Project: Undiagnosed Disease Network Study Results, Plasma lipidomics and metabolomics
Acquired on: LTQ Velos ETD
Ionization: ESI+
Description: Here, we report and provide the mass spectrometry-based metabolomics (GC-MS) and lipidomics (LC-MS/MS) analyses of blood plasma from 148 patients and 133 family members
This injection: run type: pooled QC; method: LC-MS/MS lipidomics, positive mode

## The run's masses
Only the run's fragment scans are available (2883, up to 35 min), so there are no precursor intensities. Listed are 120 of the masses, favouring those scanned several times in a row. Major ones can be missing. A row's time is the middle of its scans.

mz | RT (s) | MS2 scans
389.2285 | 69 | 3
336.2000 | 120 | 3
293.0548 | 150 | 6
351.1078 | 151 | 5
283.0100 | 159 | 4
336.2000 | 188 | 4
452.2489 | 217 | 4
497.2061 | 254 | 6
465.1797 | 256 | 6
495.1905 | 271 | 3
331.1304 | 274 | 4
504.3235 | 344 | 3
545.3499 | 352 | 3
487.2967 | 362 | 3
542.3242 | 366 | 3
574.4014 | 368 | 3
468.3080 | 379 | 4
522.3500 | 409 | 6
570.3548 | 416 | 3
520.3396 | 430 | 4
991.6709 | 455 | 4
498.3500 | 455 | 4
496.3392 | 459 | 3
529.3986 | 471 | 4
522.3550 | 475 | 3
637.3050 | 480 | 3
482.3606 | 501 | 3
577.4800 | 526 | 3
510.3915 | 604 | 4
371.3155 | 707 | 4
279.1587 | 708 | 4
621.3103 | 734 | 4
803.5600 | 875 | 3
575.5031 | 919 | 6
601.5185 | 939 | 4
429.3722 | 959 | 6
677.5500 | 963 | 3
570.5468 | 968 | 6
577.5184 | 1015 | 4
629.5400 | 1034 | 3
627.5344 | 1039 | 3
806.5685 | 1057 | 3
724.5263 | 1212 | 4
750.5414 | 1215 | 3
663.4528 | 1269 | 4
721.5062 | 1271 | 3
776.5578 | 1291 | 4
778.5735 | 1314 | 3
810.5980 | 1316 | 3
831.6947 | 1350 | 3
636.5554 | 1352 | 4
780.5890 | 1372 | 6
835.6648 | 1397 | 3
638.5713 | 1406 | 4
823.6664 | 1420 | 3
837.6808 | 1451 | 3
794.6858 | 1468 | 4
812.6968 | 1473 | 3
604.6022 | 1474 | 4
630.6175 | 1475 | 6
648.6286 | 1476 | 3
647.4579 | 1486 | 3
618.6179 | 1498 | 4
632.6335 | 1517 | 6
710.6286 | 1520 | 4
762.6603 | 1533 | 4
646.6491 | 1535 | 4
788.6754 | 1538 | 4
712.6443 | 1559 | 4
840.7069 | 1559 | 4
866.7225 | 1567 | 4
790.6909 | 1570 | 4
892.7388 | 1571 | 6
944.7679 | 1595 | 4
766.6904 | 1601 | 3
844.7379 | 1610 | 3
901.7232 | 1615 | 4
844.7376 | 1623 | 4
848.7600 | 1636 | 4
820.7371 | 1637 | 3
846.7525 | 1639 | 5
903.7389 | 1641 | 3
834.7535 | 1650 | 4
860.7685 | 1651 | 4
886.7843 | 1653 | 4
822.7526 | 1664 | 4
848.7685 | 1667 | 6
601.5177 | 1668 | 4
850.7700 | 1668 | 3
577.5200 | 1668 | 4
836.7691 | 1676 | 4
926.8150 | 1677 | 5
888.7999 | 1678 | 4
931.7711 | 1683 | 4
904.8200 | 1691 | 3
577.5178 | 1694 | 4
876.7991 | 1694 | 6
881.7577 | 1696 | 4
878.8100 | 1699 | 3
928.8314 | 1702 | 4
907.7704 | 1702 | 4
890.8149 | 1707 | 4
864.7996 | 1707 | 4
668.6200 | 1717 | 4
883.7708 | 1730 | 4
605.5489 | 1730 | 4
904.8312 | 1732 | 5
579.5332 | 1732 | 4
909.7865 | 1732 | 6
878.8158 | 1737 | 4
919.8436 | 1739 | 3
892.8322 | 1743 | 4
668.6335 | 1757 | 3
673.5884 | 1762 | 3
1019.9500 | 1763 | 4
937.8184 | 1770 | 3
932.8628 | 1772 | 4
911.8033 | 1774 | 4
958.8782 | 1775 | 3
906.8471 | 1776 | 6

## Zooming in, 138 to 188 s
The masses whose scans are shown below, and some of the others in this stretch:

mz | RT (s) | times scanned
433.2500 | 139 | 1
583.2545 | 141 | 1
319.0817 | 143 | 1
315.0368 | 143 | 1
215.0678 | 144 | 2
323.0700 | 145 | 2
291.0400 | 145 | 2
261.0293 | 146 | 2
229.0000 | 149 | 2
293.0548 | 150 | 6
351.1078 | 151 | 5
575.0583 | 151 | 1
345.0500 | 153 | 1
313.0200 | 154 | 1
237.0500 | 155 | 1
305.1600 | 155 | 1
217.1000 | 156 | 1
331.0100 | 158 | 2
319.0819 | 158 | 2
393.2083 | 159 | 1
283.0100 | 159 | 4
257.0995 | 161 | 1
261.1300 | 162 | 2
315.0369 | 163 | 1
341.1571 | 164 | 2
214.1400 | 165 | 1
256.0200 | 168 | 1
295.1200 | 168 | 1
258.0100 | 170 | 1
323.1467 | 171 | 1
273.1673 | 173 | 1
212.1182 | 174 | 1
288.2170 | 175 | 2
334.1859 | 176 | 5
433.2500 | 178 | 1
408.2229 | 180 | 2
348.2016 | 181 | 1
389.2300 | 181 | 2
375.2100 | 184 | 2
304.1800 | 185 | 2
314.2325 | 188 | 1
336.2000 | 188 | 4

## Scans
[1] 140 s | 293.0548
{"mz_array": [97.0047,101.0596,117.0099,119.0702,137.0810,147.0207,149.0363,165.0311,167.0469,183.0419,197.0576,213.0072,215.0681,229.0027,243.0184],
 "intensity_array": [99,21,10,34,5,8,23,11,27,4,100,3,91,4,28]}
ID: Reads as inorganic or metal-containing ion. This scan alone may not settle the call.

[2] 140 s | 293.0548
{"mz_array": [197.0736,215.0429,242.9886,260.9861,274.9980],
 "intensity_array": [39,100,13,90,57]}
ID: Reads as inorganic or metal-containing ion. This scan alone may not settle the call.

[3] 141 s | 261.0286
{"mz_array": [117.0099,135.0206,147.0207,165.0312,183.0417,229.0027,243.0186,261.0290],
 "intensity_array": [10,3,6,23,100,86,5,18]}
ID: Reads as metal adduct ion.

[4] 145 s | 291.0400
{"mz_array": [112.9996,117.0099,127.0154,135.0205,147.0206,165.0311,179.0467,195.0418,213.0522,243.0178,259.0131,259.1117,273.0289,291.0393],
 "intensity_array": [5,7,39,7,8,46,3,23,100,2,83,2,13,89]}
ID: Reads as metal adduct ion.

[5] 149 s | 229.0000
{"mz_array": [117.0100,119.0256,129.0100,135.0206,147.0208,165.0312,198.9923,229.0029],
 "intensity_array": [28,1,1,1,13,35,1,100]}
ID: Reads as calcium adduct ion (CaC5H7N3O5+).

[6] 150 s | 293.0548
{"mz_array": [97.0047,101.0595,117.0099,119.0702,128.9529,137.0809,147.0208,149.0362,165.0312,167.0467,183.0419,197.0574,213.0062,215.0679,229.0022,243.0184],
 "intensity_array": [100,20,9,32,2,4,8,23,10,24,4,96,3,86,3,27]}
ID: Reads as inorganic or metal-containing ion. This scan alone may not settle the call.

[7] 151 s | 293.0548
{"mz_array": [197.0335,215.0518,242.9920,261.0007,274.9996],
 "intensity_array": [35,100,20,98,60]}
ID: Reads as inorganic or metal-containing ion. This scan alone may not settle the call.

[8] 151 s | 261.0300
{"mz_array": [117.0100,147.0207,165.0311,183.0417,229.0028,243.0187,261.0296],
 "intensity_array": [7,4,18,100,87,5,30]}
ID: Reads as metal adduct ion.

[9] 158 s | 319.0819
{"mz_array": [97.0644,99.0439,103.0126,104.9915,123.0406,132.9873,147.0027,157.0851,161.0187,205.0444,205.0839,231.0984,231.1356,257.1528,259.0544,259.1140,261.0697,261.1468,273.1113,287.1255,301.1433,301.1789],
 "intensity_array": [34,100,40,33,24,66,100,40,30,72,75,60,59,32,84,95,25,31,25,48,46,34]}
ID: By mass alone: 99.0439 C5H7O2+, 97.0644 C6H9O+.

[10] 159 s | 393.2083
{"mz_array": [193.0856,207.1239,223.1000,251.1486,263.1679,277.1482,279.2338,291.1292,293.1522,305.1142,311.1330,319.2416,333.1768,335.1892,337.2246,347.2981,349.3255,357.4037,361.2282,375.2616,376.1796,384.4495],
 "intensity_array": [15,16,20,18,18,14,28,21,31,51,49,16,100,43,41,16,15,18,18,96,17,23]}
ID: Ion formula probably C16H34NaO9+. This ion alone may not settle the call. Some main peaks are unassigned, so the spectrum may be mixed.

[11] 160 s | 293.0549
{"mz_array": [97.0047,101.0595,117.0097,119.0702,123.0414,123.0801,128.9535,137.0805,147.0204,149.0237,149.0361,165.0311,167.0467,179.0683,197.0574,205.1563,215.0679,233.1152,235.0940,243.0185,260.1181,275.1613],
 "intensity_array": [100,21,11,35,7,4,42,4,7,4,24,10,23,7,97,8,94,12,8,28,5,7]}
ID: Reads as inorganic or metal-containing ion. This scan alone may not settle the call.

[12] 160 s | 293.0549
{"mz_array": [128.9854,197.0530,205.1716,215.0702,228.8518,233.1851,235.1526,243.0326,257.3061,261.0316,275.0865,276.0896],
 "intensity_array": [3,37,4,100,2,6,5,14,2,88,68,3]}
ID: Reads as inorganic or metal-containing ion. This scan alone may not settle the call.

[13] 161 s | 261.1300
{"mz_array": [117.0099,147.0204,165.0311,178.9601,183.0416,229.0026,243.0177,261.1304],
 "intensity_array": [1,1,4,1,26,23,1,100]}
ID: Ion formula probably C10H22NaO6+. This ion alone may not settle the call.

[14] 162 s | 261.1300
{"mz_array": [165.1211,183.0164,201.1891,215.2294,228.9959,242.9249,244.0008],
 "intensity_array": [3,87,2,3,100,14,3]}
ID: Ion formula probably C10H22NaO6+. This ion alone may not settle the call. Some main peaks are unassigned, so the spectrum may be mixed.

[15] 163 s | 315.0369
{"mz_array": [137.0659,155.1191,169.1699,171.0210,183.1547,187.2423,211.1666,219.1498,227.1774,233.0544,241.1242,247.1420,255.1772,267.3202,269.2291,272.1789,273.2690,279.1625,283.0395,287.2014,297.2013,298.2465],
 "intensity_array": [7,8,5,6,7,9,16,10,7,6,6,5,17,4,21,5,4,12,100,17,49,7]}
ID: Reads as inorganic or metal-containing ion. This scan alone may not settle the call.

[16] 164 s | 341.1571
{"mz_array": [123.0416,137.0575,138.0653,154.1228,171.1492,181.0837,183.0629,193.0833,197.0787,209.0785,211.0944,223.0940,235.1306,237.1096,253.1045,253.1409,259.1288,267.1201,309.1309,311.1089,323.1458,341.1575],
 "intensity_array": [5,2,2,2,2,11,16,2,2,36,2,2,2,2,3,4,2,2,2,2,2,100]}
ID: Likely formula C15H26O7 ([M+Na]+, ion C15H26NaO7+).
Assigned peaks: 123.0416 = C5H8NaO2+; 137.0575 = C6H10NaO2+; 181.0837 = C8H14NaO3+ (C7H12O4 lost); 183.0629 = C7H12NaO4+ (C8H14O3 lost); 193.0833 = C9H14NaO3+ (C6H12O4 lost); 197.0787 = C8H14NaO4+ (C7H12O3 lost); 209.0785 = C9H14NaO4+ (C6H12O3 lost); 211.0944 = C9H16NaO4+ (C6H10O3 lost); 223.0940 = C10H16NaO4+ (C5H10O3 lost); 235.1306 = C12H20NaO3+ (C3H6O4 lost); 237.1096 = C11H18NaO4+ (C4H8O3 lost); 253.1045 = C11H18NaO5+ (C4H8O2 lost); 253.1409 = C12H22NaO4+ (C3H4O3 lost); 267.1201 = C12H20NaO5+ (C3H6O2 lost); 309.1309 = C14H22NaO6+ (CH4O lost); 323.1458 = C15H24NaO6+ (H2O lost); 341.1575 = precursor

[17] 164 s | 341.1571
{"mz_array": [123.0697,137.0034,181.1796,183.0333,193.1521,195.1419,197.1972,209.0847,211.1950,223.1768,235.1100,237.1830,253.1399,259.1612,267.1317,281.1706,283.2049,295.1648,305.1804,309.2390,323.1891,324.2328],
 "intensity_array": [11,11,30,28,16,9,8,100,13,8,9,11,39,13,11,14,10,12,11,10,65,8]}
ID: Ion formula probably C15H26NaO7+. This scan alone may not settle the call. Some main peaks are unassigned, so the spectrum may be mixed.

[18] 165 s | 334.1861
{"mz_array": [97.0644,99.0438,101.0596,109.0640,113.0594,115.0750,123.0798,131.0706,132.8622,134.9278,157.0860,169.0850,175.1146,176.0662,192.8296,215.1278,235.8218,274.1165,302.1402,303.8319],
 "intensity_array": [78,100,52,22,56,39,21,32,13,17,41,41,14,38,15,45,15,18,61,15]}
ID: Likely formula C15H24O7 ([M+NH4]+, ion C15H28NO7+). This scan alone may not settle the call.
Assigned peaks: 97.0644 = C6H9O+; 99.0438 = C5H7O2+; 101.0596 = C5H9O2+; 109.0640 = C7H9O+; 113.0594 = C6H9O2+; 115.0750 = C6H11O2+; 123.0798 = C8H11O+; 131.0706 = C6H11O3+; 157.0860 = C8H13O3+ (C7H15NO4 lost); 169.0850 = C9H13O3+ (C6H15NO4 lost); 215.1278 = C11H19O4+ (C4H9NO3 lost)

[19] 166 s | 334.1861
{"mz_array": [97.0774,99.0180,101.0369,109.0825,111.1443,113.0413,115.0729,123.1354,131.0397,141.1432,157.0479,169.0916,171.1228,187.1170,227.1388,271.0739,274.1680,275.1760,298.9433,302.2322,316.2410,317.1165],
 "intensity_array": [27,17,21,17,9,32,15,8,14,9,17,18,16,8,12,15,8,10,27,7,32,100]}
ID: The ion is C15H28NO7+. This scan alone may not settle the call. Some main peaks are unassigned, so the spectrum may be mixed.

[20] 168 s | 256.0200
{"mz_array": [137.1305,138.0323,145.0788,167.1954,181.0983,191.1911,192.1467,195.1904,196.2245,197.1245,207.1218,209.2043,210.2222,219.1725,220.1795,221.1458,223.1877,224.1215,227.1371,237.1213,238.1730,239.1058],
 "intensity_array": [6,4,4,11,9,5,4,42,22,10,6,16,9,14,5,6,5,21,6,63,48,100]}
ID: Ion formula probably C9H10N3O2S2+. This scan alone may not settle the call. Some main peaks are unassigned, so the spectrum may be mixed.

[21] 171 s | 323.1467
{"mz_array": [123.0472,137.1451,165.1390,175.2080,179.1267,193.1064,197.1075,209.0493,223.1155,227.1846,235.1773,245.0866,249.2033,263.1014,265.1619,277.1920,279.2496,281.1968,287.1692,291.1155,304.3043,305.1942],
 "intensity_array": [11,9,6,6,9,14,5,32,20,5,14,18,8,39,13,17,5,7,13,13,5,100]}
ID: Ion formula probably C15H24NaO6+. This scan alone may not settle the call. Some main peaks are unassigned, so the spectrum may be mixed.

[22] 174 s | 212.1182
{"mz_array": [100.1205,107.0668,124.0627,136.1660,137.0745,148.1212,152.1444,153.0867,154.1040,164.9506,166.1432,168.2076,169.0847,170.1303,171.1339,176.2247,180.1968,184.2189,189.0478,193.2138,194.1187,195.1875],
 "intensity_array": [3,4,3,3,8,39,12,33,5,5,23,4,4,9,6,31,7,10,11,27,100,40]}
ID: Ion formula probably C13H14N3+. This scan alone may not settle the call. Some main peaks are unassigned, so the spectrum may be mixed.

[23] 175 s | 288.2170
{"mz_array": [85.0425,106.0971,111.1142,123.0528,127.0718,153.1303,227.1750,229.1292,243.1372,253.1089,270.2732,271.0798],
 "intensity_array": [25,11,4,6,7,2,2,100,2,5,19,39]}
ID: Ion formula probably C15H30NO4+. This scan alone may not settle the call.

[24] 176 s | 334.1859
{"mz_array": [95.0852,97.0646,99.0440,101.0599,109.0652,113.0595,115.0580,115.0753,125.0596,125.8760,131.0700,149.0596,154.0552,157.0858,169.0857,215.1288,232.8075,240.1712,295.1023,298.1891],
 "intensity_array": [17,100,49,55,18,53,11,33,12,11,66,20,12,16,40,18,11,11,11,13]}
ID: Likely formula C15H24O7 ([M+NH4]+, ion C15H28NO7+).
Assigned peaks: 95.0852 = C7H11+; 97.0646 = C6H9O+; 99.0440 = C5H7O2+; 101.0599 = C5H9O2+; 109.0652 = C7H9O+; 113.0595 = C6H9O2+; 115.0753 = C6H11O2+; 125.0596 = C7H9O2+; 131.0700 = C6H11O3+; 149.0596 = C9H9O2+; 157.0858 = C8H13O3+ (C7H15NO4 lost); 169.0857 = C9H13O3+ (C6H15NO4 lost); 215.1288 = C11H19O4+ (C4H9NO3 lost)

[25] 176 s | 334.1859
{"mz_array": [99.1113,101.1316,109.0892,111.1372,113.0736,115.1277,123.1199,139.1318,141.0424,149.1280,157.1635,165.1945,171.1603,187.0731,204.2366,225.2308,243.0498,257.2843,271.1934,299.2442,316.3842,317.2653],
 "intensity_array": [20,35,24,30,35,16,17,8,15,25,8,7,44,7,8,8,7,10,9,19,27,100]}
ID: The ion is C15H28NO7+. This scan alone may not settle the call. Some main peaks are unassigned, so the spectrum may be mixed.

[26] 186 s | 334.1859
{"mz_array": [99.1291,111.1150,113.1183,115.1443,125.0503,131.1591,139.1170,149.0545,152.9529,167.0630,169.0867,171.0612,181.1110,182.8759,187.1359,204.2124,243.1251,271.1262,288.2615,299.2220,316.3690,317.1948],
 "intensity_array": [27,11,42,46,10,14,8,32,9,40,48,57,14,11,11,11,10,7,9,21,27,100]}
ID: The ion is C15H28NO7+. This scan alone may not settle the call. Some main peaks are unassigned, so the spectrum may be mixed.

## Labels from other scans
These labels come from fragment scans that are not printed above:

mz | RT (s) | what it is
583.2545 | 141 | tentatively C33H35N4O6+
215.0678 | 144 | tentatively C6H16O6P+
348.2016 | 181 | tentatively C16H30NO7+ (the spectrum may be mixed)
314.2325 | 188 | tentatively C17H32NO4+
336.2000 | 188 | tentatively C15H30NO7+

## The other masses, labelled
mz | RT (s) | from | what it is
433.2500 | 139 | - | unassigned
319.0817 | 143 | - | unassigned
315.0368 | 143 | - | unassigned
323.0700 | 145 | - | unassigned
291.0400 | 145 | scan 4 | probably a metal adduct ion
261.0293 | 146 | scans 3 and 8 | probably a metal adduct ion
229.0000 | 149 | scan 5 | probably a calcium adduct ion
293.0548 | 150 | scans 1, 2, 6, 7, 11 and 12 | probably an inorganic or metal-containing ion
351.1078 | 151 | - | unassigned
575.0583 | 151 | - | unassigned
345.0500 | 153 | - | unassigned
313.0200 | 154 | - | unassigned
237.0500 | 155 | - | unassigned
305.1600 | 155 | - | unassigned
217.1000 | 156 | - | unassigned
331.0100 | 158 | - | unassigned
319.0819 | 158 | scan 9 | unassigned
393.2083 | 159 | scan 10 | tentatively C16H34NaO9+ (the spectrum may be mixed)
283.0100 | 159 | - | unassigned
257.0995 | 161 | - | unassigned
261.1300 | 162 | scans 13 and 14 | tentatively C10H22NaO6+
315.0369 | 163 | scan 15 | probably an inorganic or metal-containing ion
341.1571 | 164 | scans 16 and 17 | probably C15H26O7 [M+Na]+
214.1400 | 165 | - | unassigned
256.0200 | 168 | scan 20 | tentatively C9H10N3O2S2+ (the spectrum may be mixed)
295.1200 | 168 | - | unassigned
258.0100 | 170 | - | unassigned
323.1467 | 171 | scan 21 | tentatively C15H24NaO6+ (the spectrum may be mixed)
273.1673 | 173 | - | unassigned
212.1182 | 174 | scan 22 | tentatively C13H14N3+ (the spectrum may be mixed)
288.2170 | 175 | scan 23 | tentatively C15H30NO4+
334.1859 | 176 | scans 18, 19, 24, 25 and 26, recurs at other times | probably C15H24O7 [M+NH4]+ (perhaps background, or a peak's tail)
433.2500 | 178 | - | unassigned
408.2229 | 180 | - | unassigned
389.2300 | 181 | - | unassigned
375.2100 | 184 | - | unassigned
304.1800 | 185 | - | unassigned